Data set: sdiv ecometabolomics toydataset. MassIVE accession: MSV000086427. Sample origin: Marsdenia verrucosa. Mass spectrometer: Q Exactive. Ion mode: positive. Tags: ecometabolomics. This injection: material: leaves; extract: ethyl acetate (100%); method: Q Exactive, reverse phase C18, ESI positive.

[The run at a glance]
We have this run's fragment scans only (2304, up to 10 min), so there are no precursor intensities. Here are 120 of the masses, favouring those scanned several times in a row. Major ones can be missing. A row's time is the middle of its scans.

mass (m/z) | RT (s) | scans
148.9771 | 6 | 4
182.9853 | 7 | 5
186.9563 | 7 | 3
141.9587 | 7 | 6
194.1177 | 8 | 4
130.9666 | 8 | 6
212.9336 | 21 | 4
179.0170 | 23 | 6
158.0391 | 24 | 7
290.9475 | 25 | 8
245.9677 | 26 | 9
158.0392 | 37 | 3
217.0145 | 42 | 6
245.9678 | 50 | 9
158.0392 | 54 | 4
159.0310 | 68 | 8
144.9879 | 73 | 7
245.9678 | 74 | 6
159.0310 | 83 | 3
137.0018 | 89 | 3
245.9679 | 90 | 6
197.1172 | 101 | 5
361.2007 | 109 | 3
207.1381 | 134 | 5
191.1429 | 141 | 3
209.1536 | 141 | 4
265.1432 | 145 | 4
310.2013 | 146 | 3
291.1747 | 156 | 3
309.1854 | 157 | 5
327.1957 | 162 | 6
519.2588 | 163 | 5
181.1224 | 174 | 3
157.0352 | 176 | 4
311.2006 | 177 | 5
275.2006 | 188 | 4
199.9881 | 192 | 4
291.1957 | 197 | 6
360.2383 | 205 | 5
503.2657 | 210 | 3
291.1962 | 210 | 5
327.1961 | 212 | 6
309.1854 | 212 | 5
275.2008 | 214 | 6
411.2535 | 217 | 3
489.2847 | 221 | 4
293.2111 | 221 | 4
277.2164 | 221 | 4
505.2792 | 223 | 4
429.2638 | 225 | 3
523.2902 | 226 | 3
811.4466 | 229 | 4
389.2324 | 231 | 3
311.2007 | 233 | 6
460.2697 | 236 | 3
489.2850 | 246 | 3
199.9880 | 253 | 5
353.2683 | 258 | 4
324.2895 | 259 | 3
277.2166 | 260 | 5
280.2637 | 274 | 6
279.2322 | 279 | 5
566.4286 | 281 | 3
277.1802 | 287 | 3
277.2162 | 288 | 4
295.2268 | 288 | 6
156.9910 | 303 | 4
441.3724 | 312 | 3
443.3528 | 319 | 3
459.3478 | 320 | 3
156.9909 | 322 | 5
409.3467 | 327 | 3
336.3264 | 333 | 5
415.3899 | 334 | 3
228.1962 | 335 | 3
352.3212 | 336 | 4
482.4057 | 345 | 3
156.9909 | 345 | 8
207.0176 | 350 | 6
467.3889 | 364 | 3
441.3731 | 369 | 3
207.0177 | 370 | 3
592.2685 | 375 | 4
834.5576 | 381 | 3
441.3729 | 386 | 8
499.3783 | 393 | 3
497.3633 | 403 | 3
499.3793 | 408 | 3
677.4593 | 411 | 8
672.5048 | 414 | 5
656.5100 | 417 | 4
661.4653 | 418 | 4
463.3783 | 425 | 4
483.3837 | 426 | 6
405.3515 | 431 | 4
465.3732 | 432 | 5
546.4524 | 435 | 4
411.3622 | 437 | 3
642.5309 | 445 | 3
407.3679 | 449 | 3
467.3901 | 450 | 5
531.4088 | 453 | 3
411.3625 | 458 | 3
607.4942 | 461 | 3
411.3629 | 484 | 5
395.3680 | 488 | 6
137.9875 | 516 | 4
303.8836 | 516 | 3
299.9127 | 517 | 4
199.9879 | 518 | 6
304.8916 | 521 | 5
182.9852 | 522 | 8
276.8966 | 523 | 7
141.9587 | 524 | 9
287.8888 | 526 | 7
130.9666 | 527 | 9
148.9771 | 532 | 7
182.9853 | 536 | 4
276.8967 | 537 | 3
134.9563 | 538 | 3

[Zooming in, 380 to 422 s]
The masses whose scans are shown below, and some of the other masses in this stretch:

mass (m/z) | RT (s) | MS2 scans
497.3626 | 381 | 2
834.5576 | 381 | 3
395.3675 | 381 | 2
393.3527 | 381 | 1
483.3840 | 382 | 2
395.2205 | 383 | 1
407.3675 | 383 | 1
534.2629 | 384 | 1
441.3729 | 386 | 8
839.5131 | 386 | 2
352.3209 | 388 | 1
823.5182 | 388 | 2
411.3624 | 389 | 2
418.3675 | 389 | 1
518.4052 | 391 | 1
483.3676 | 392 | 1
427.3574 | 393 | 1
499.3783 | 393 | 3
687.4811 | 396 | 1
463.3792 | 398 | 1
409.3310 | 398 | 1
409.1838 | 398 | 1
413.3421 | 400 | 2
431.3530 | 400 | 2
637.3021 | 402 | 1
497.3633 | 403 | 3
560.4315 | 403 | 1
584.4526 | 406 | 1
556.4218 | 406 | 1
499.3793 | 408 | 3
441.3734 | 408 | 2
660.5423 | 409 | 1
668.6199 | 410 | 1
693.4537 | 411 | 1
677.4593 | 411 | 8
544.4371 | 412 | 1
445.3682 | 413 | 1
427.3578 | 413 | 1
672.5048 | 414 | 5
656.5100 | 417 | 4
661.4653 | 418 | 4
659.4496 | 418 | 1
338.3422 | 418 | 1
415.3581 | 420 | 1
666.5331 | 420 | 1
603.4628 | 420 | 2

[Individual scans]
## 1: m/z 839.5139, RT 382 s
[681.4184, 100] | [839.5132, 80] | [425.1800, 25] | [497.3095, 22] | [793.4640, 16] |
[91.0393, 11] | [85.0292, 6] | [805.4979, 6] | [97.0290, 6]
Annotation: Fragments with one fitting formula: 97.0290 C5H5O2+, 91.0393 C3H7O3+, 85.0292 C4H5O2+. No confident formula. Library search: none.

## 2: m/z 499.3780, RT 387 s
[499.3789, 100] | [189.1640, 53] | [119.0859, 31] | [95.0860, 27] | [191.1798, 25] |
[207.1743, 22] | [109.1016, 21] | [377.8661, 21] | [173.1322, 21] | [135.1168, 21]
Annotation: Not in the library, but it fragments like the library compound (CC(=O)OC(C)(C)C1CCC(C)(C2CCC3(C)C2CCC2C4(C)CCC(O)C(C)(C)C4CCC23C)O1) offset by -4.0313 = -H4. So [M+H]+ of C32H50O4. The formula is firmer than the structure.
Fragment ions: 95.0860 = C7H11+; 109.1016 = C8H13+; 119.0859 = C9H11+; 135.1168 = C10H15+; 173.1322 = C13H17+; 189.1640 = C14H21+; 191.1798 = C14H23+; 207.1743 = C14H23O+; 499.3789 = C32H51O4+ (precursor)

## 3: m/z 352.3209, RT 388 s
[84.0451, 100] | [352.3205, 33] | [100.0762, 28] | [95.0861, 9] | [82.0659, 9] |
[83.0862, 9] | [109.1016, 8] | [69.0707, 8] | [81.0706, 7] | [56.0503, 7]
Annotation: The ion is C22H42NO2+.
Fragment ions: 56.0503 = C3H6N+; 69.0707 = C5H9+; 81.0706 = C6H9+; 82.0659 = C5H8N+; 83.0862 = C6H11+; 84.0451 = C4H6NO+; 95.0861 = C7H11+; 100.0762 = C5H10NO+; 109.1016 = C8H13+; 352.3205 = C22H42NO2+ (precursor)

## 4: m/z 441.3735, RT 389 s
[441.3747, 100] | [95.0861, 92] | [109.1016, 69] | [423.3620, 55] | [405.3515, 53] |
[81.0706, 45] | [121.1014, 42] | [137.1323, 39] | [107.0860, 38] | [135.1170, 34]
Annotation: C30H49O2+; most likely C30H48O2 as [M+H]+. No structure assigned. Likely class: Prenol lipids.
Structure candidates, most likely first: Soyaspongenol C, CC1(C)C=CC2(C)CCC3(C)C(=CCC4C5(C)CCC(O)C(C)(CO)C5CCC43C)C2C1 as [M+H]+: 0.20; soyasapogenol B, CC1(C)CC(O)C2(C)CCC3(C)C(=CCC4C5(C)CCC(O)C(C)(CO)C5CCC43C)C2C1 as [M+H-H2O]+: 0.08; CC1C(=O)CCC2C1(C)CCC1C2(C)CCC2(C)C3CC(C)(CO)CCC3(CO)CCC12C as [M+H-H2O]+: 0.03; something else: 0.69
Fragment ions: 81.0706 = C6H9+; 95.0861 = C7H11+; 107.0860 = C8H11+; 109.1016 = C8H13+; 135.1170 = C10H15+; 137.1323 = C10H17+; 405.3515 = C30H45+ (loss of 2 H2O); 423.3620 = C30H47O+ (loss of H2O); 441.3747 = C30H49O2+ (precursor)

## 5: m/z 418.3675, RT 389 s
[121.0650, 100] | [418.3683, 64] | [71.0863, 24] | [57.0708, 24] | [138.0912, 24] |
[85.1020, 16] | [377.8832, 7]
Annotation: The ion is C27H48NO2+. Likely class: Phenols.
Fragment ions: 57.0708 = C4H9+; 71.0863 = C5H11+; 85.1020 = C6H13+; 121.0650 = C8H9O+; 138.0912 = C8H12NO+; 418.3683 = C27H48NO2+ (precursor)

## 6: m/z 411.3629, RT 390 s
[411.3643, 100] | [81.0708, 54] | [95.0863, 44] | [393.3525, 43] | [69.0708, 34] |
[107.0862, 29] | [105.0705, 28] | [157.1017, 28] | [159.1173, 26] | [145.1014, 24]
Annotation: The ion is C29H47O+.
Fragment ions: 69.0708 = C5H9+; 81.0708 = C6H9+; 95.0863 = C7H11+; 105.0705 = C8H9+; 107.0862 = C8H11+; 145.1014 = C11H13+; 157.1017 = C12H13+; 159.1173 = C12H15+; 393.3525 = C29H45+ (loss of H2O); 411.3643 = C29H47O+ (precursor)

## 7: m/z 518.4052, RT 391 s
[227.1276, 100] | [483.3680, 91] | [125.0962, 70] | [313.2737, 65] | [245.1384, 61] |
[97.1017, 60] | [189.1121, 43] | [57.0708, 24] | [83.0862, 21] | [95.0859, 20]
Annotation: Ion formula probably C28H56NO7+.
Fragment ions: 57.0708 = C4H9+; 83.0862 = C6H11+; 95.0859 = C7H11+; 97.1017 = C7H13+; 125.0962 = C8H13O+; 189.1121 = C9H17O4+; 227.1276 = C12H19O4+; 245.1384 = C12H21O5+; 313.2737 = C19H37O3+; 483.3680 = C28H51O6+ (loss of H2O + NH3)

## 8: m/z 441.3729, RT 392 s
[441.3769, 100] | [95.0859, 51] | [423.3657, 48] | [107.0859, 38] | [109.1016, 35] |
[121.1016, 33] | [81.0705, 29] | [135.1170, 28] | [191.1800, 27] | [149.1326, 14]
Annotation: The ion is C30H49O2+. Likely class: Prenol lipids.
Fragment ions: 81.0705 = C6H9+; 95.0859 = C7H11+; 107.0859 = C8H11+; 109.1016 = C8H13+; 135.1170 = C10H15+; 149.1326 = C11H17+; 191.1800 = C14H23+; 423.3657 = C30H47O+ (loss of H2O); 441.3769 = C30H49O2+ (precursor)

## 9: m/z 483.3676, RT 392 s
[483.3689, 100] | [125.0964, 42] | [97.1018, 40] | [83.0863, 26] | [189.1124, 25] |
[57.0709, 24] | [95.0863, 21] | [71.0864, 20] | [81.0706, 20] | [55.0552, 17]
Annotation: Ion formula probably C28H51O6+. Another ion of the same compound would help confirm this.
Fragment ions: 55.0552 = C4H7+; 57.0709 = C4H9+; 71.0864 = C5H11+; 81.0706 = C6H9+; 83.0863 = C6H11+; 95.0863 = C7H11+; 97.1018 = C7H13+; 125.0964 = C8H13O+; 189.1124 = C9H17O4+; 483.3689 = C28H51O6+ (precursor)

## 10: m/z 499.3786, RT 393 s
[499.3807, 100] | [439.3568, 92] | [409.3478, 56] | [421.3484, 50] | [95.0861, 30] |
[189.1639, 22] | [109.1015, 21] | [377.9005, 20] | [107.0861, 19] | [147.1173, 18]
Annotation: The ion is C32H51O4+. Likely class: Prenol lipids.
Fragment ions: 95.0861 = C7H11+; 107.0861 = C8H11+; 109.1015 = C8H13+; 147.1173 = C11H15+; 189.1639 = C14H21+; 409.3478 = C29H45O+ (loss of C3H6O3); 421.3484 = C30H45O+ (loss of C2H6O3); 439.3568 = C30H47O2+ (loss of C2H4O2); 499.3807 = C32H51O4+ (precursor)

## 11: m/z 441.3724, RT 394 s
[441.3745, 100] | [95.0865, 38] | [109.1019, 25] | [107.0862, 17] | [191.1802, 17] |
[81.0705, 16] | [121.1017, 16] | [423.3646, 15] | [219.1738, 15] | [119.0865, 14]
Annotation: C30H49O2+; most likely C30H48O2 as [M+H]+. No structure assigned. Likely class: Prenol lipids.
Structure candidates for C30H48O2 [M+H]+, most likely first: allobetulone, CC1(C)CCC23CCC4(C)C(CCC5C6(C)CCC(=O)C(C)(C)C6CCC54C)C2C1OC3: 0.08; Canophyllal, CC1C(=O)CCC2C1(C)CCC1C2(C)CCC2(C)C3CC(C)(C)CCC3(C=O)CCC12C: 0.06; something else: 0.86
Fragment ions: 81.0705 = C6H9+; 95.0865 = C7H11+; 107.0862 = C8H11+; 109.1019 = C8H13+; 119.0865 = C9H11+; 191.1802 = C14H23+; 423.3646 = C30H47O+ (loss of H2O); 441.3745 = C30H49O2+ (precursor)

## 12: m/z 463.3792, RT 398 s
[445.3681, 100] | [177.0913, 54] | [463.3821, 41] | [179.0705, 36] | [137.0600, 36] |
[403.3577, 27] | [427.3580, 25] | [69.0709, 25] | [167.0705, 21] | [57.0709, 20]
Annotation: C29H51O4+; most likely C29H50O4 as [M+H]+. No structure assigned.
Structure candidates for C29H50O4 [M+H]+, most likely first: CC1=C(C)C(=O)C2(CCC(C)(O)CCCC(C)CCCC(C)CCCC(C)C)OC2(C)C1=O: 0.12; Alpha-Tocospiro A, CC(=O)C1(O)C(C)=C(C)C(=O)C12CCC(C)(CCCC(C)CCCC(C)CCCC(C)C)O2: 0.08; CC1=C(CCC(C)(O)CCCC(C)CCCC(C)CCCC(C)C)C(=O)C2(C)OC2(C)C1=O: 0.08; CC(=O)C12OC(C)(CCCC(C)CCCC(C)CCCC(C)C)CCC1(O)C(=O)C(C)=C2C: 0.06; CC1=C(C)C(=O)C2(CCC(C)(CCCC(C)CCCC(C)CCCC(C)C)O2)C(C)(O)C1=O: 0.04; something else: 0.62
Fragment ions: 57.0709 = C4H9+; 69.0709 = C5H9+; 137.0600 = C8H9O2+; 167.0705 = C9H11O3+; 177.0913 = C11H13O2+; 179.0705 = C10H11O3+; 403.3577 = C27H47O2+ (loss of C2H4O2); 427.3580 = C29H47O2+ (loss of 2 H2O); 445.3681 = C29H49O3+ (loss of H2O); 463.3821 = C29H51O4+ (precursor)

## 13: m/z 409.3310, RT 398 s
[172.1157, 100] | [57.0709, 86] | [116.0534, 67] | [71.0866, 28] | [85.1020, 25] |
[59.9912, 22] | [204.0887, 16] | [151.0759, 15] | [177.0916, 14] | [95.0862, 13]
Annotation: Ion formula probably C25H45O4+. The call may need more than this one scan. Much of the strong signal is not assigned to this ion.

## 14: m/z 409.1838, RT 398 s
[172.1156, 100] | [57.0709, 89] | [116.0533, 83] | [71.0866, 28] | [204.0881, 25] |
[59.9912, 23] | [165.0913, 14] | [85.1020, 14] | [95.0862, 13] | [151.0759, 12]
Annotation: Ion formula probably C19H30NaO8+. The call may need more than this one scan. Much of the strong signal is not assigned to this ion.

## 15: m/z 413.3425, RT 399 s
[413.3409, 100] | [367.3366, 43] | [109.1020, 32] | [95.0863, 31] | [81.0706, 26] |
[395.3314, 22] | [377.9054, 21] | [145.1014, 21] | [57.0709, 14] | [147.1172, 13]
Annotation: Ion formula probably C28H45O2+.
Fragment ions: 57.0709 = C4H9+; 81.0706 = C6H9+; 95.0863 = C7H11+; 109.1020 = C8H13+; 145.1014 = C11H13+; 147.1172 = C11H15+; 367.3366 = C27H43+ (loss of CH2O2); 395.3314 = C28H43O+ (loss of H2O); 413.3409 = C28H45O2+ (precursor)

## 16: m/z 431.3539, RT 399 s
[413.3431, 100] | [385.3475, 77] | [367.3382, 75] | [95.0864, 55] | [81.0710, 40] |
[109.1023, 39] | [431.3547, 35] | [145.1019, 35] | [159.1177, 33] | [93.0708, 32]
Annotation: The ion is C28H47O3+. Likely class: Steroids and steroid derivatives.
Fragment ions: 81.0710 = C6H9+; 93.0708 = C7H9+; 95.0864 = C7H11+; 109.1023 = C8H13+; 145.1019 = C11H13+; 159.1177 = C12H15+; 367.3382 = C27H43+ (loss of CH2O2 + H2O); 385.3475 = C27H45O+ (loss of CH2O2); 413.3431 = C28H45O2+ (loss of H2O); 431.3547 = C28H47O3+ (precursor)

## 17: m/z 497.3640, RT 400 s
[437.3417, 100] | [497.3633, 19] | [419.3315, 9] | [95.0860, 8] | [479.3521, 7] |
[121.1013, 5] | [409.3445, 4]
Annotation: The ion is C32H49O4+.
Fragment ions: 95.0860 = C7H11+; 419.3315 = C30H43O+ (loss of C2H6O3); 437.3417 = C30H45O2+ (loss of C2H4O2); 479.3521 = C32H47O3+ (loss of H2O); 497.3633 = C32H49O4+ (precursor)

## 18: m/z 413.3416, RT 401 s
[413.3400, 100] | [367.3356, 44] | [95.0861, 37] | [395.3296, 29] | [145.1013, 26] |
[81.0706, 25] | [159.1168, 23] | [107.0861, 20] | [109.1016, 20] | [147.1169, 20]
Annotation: Fragments with one fitting formula: 159.1168 C12H15+, 147.1169 C11H15+, 145.1013 C11H13+, 109.1016 C8H13+, 107.0861 C8H11+, 95.0861 C7H11+, 81.0706 C6H9+. No confident formula. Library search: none.

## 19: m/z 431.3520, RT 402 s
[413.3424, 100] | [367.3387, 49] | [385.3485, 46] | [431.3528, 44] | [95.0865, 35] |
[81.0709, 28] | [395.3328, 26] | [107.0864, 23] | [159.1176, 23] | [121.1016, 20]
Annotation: Level 3: related to the [M+H-H2O]+ ion of Deoxycholic acid, CC(CCC(=O)O)C1CCC2C3CCC4CC(O)CCC4(C)C3CC(O)C12C, with +C4H8 (+56.0626 Da). That gives C28H47O3+. The formula is firmer than the structure.
Fragment ions: 81.0709 = C6H9+; 95.0865 = C7H11+; 107.0864 = C8H11+; 159.1176 = C12H15+; 367.3387 = C27H43+ (loss of CH2O2 + H2O); 395.3328 = C28H43O+ (loss of 2 H2O); 413.3424 = C28H45O2+ (loss of H2O); 431.3528 = C28H47O3+ (precursor)

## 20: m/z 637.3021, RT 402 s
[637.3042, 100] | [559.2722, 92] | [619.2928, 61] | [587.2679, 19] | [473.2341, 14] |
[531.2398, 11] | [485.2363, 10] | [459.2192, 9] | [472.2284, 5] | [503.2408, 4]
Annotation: C37H41N4O6+; most likely C37H40N4O6 as [M+H]+. No structure assigned. Likely class: Tetrapyrroles and derivatives.
Fragment ions: 472.2284 = C33H30NO2+; 531.2398 = C33H31N4O3+; 559.2722 = C35H35N4O3+ (loss of C2H6O3); 587.2679 = C36H35N4O4+; 619.2928 = C37H39N4O5+ (loss of H2O); 637.3042 = C37H41N4O6+ (precursor)

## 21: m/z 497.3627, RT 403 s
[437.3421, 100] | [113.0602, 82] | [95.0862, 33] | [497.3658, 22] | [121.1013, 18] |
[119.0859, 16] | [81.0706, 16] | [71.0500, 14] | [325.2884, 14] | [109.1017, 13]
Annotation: The ion is C32H49O4+.
Fragment ions: 71.0500 = C4H7O+; 81.0706 = C6H9+; 95.0862 = C7H11+; 109.1017 = C8H13+; 113.0602 = C6H9O2+; 119.0859 = C9H11+; 437.3421 = C30H45O2+ (loss of C2H4O2); 497.3658 = C32H49O4+ (precursor)

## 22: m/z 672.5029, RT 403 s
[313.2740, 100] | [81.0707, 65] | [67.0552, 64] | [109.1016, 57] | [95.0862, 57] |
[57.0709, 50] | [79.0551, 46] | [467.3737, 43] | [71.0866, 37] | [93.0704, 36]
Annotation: Ion formula probably C37H70NO9+.
Fragment ions: 57.0709 = C4H9+; 67.0552 = C5H7+; 71.0866 = C5H11+; 79.0551 = C6H7+; 81.0707 = C6H9+; 93.0704 = C7H9+; 95.0862 = C7H11+; 109.1016 = C8H13+; 313.2740 = C19H37O3+; 467.3737 = C28H51O5+

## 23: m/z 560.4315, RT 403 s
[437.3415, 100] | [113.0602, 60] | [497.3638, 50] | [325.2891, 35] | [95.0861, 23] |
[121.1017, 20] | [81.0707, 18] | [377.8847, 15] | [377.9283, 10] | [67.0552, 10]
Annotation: Ion formula probably C34H58NO5+.
Fragment ions: 67.0552 = C5H7+; 81.0707 = C6H9+; 95.0861 = C7H11+; 113.0602 = C6H9O2+; 325.2891 = C24H37+; 497.3638 = C32H49O4+

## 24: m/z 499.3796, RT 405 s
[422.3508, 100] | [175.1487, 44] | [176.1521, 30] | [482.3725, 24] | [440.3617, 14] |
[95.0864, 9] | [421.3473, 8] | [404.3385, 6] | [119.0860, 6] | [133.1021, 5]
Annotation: The ion is C32H51O4+. A better scan would help confirm this.

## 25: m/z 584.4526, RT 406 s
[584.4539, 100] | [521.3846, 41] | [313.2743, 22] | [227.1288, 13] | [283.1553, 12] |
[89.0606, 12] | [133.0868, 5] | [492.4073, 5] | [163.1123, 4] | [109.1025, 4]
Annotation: Ion formula probably C33H62NO7+.
Fragment ions: 109.1025 = C8H13+; 163.1123 = C11H15O+; 227.1288 = C12H19O4+; 283.1553 = C15H23O5+; 313.2743 = C19H37O3+; 492.4073 = C30H54NO4+ (loss of C3H8O3); 521.3846 = C31H53O6+; 584.4539 = C33H62NO7+ (precursor)

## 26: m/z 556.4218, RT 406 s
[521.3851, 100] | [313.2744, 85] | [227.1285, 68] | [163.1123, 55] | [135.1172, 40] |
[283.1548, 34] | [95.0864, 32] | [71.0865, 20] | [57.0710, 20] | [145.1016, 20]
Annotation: C31H58NO7+; most likely C31H54O7 as [M+NH4]+. No structure assigned. Likely class: Glycerolipids.
Fragment ions: 57.0710 = C4H9+; 71.0865 = C5H11+; 95.0864 = C7H11+; 135.1172 = C10H15+; 145.1016 = C11H13+; 163.1123 = C11H15O+; 227.1285 = C12H19O4+; 283.1548 = C15H23O5+; 313.2744 = C19H37O3+; 521.3851 = C31H53O6+ (loss of H2O + NH3)

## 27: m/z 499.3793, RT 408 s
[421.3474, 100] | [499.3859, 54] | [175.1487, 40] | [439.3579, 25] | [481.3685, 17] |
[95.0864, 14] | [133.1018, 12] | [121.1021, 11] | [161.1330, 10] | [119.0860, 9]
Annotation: Tentative: 2a-Acetoxy-3,22-stictandione (C32H50O4, [M+H]+), CC(=O)OC1CC2(C)C(CCC3(C)C2CCC2C4(C)CCC(C)(C)C(=O)C4CCC23C)C(C)(C)C1=O, or a close isomer.
Fragment ions: 95.0864 = C7H11+; 119.0860 = C9H11+; 161.1330 = C12H17+; 175.1487 = C13H19+; 421.3474 = C30H45O+ (loss of C2H6O3); 439.3579 = C30H47O2+ (loss of C2H4O2); 499.3859 = C32H51O4+ (precursor)

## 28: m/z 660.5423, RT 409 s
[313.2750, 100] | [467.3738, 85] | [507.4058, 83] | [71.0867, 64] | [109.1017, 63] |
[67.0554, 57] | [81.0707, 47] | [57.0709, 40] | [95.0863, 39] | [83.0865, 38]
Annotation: Ion formula probably C37H74NO8+.
Fragment ions: 57.0709 = C4H9+; 67.0554 = C5H7+; 71.0867 = C5H11+; 81.0707 = C6H9+; 83.0865 = C6H11+; 95.0863 = C7H11+; 109.1017 = C8H13+; 313.2750 = C19H37O3+

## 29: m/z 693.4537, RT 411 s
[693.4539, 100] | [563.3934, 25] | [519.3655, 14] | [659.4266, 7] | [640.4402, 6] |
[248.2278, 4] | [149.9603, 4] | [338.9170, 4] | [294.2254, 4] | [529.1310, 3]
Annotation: Ion formula probably C37H66NaO10+. Another ion of the same compound would help confirm this.

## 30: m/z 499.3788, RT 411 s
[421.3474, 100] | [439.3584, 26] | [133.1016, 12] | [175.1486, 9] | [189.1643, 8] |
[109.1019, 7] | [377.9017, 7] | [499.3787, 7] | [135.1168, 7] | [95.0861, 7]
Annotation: The ion is C32H51O4+. Likely class: Prenol lipids.
Fragment ions: 95.0861 = C7H11+; 109.1019 = C8H13+; 135.1168 = C10H15+; 175.1486 = C13H19+; 189.1643 = C14H21+; 421.3474 = C30H45O+ (loss of C2H6O3); 439.3584 = C30H47O2+ (loss of C2H4O2); 499.3787 = C32H51O4+ (precursor)

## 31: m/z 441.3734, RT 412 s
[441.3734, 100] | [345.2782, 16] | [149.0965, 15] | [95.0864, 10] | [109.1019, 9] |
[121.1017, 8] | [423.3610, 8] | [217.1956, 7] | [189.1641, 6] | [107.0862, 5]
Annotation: C30H49O2+; most likely C30H48O2 as [M+H]+. No structure assigned. Likely class: Prenol lipids.
Structure candidates for C30H48O2 [M+H]+, most likely first: allobetulone, CC1(C)CCC23CCC4(C)C(CCC5C6(C)CCC(=O)C(C)(C)C6CCC54C)C2C1OC3: 0.08; Canophyllal, CC1C(=O)CCC2C1(C)CCC1C2(C)CCC2(C)C3CC(C)(C)CCC3(C=O)CCC12C: 0.06; something else: 0.86
Fragment ions: 95.0864 = C7H11+; 107.0862 = C8H11+; 109.1019 = C8H13+; 149.0965 = C10H13O+; 189.1641 = C14H21+; 217.1956 = C16H25+; 441.3734 = C30H49O2+ (precursor)

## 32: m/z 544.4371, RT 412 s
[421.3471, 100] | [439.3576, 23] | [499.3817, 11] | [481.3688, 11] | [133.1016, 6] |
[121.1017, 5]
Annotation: The ion is C34H58NO4+. Much of the strong signal is not assigned to this ion.

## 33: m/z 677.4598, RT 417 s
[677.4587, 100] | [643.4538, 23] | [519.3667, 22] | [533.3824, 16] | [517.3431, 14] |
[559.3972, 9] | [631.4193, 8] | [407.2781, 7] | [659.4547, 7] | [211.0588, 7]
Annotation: Mass differences fit C2H6O to 631.4193. Tentative formulas, best first: C37H66NaO9+ 0.20. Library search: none.

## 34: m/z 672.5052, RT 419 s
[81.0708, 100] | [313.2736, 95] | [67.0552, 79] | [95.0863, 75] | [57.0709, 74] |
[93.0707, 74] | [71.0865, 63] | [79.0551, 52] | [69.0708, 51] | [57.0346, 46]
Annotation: Ion formula probably C37H70NO9+.
Fragment ions: 57.0346 = C3H5O+; 57.0709 = C4H9+; 67.0552 = C5H7+; 69.0708 = C5H9+; 71.0865 = C5H11+; 79.0551 = C6H7+; 81.0708 = C6H9+; 93.0707 = C7H9+; 95.0863 = C7H11+; 313.2736 = C19H37O3+

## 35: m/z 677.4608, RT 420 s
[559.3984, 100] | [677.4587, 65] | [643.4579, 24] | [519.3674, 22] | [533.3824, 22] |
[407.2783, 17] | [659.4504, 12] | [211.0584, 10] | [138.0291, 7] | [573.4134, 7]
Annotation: Mass differences fit H2O to 659.4504. No confident formula. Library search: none.

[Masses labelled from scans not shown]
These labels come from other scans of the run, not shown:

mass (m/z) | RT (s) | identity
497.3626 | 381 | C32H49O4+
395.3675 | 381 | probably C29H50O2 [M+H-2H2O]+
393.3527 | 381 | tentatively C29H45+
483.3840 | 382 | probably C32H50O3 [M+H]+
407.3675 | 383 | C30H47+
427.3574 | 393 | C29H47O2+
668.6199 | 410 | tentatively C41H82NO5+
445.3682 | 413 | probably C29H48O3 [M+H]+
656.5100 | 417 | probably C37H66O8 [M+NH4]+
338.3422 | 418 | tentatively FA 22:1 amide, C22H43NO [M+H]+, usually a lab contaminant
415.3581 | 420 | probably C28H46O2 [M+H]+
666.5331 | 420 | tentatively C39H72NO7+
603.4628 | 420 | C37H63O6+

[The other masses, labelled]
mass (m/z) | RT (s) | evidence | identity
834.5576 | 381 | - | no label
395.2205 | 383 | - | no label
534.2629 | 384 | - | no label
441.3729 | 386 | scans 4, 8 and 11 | probably C30H48O2 [M+H]+
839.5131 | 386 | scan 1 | no label
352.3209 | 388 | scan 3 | C22H42NO2+
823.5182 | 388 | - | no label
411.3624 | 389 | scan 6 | C29H47O+
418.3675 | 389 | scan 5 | C27H48NO2+
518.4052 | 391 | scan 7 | tentatively C28H56NO7+
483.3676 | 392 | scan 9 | tentatively C28H51O6+
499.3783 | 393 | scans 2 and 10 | probably C32H50O4 [M+H]+
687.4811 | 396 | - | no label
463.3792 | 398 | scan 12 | probably C29H50O4 [M+H]+
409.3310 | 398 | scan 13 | tentatively C25H45O4+ (the spectrum may be mixed)
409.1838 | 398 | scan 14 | tentatively C19H30NaO8+ (the spectrum may be mixed)
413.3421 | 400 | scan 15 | tentatively C28H45O2+
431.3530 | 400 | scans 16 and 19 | C28H47O3+
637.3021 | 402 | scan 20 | probably C37H40N4O6 [M+H]+
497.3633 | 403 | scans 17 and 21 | C32H49O4+
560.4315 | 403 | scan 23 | tentatively C34H58NO5+
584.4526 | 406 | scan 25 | tentatively C33H62NO7+
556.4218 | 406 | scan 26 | probably C31H54O7 [M+NH4]+
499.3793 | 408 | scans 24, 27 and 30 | tentatively 2a-Acetoxy-3,22-stictandione or an isomer, C32H50O4 [M+H]+
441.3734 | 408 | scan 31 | probably C30H48O2 [M+H]+
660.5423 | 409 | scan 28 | tentatively C37H74NO8+
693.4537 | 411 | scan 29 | tentatively C37H66NaO10+
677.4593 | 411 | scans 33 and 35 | no label
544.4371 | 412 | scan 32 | probably C34H58NO4+ (the spectrum may be mixed)
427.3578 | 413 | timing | probably [M+H-H2O]+ of the molecule that gives 445.3682 (C29H48O3)
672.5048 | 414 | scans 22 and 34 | tentatively C37H70NO9+
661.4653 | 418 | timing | probably [M+Na]+ of the molecule that gives 656.5100 (C37H66O8)
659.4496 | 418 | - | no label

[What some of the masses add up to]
- At 413 s, 2 masses probably come from one molecule, C29H48O3: 445.3682 [M+H]+ and 427.3578 [M+H-H2O]+.
- At 417 s, 2 masses probably come from one molecule, C37H66O8: 656.5100 [M+NH4]+ and 661.4653 [M+Na]+.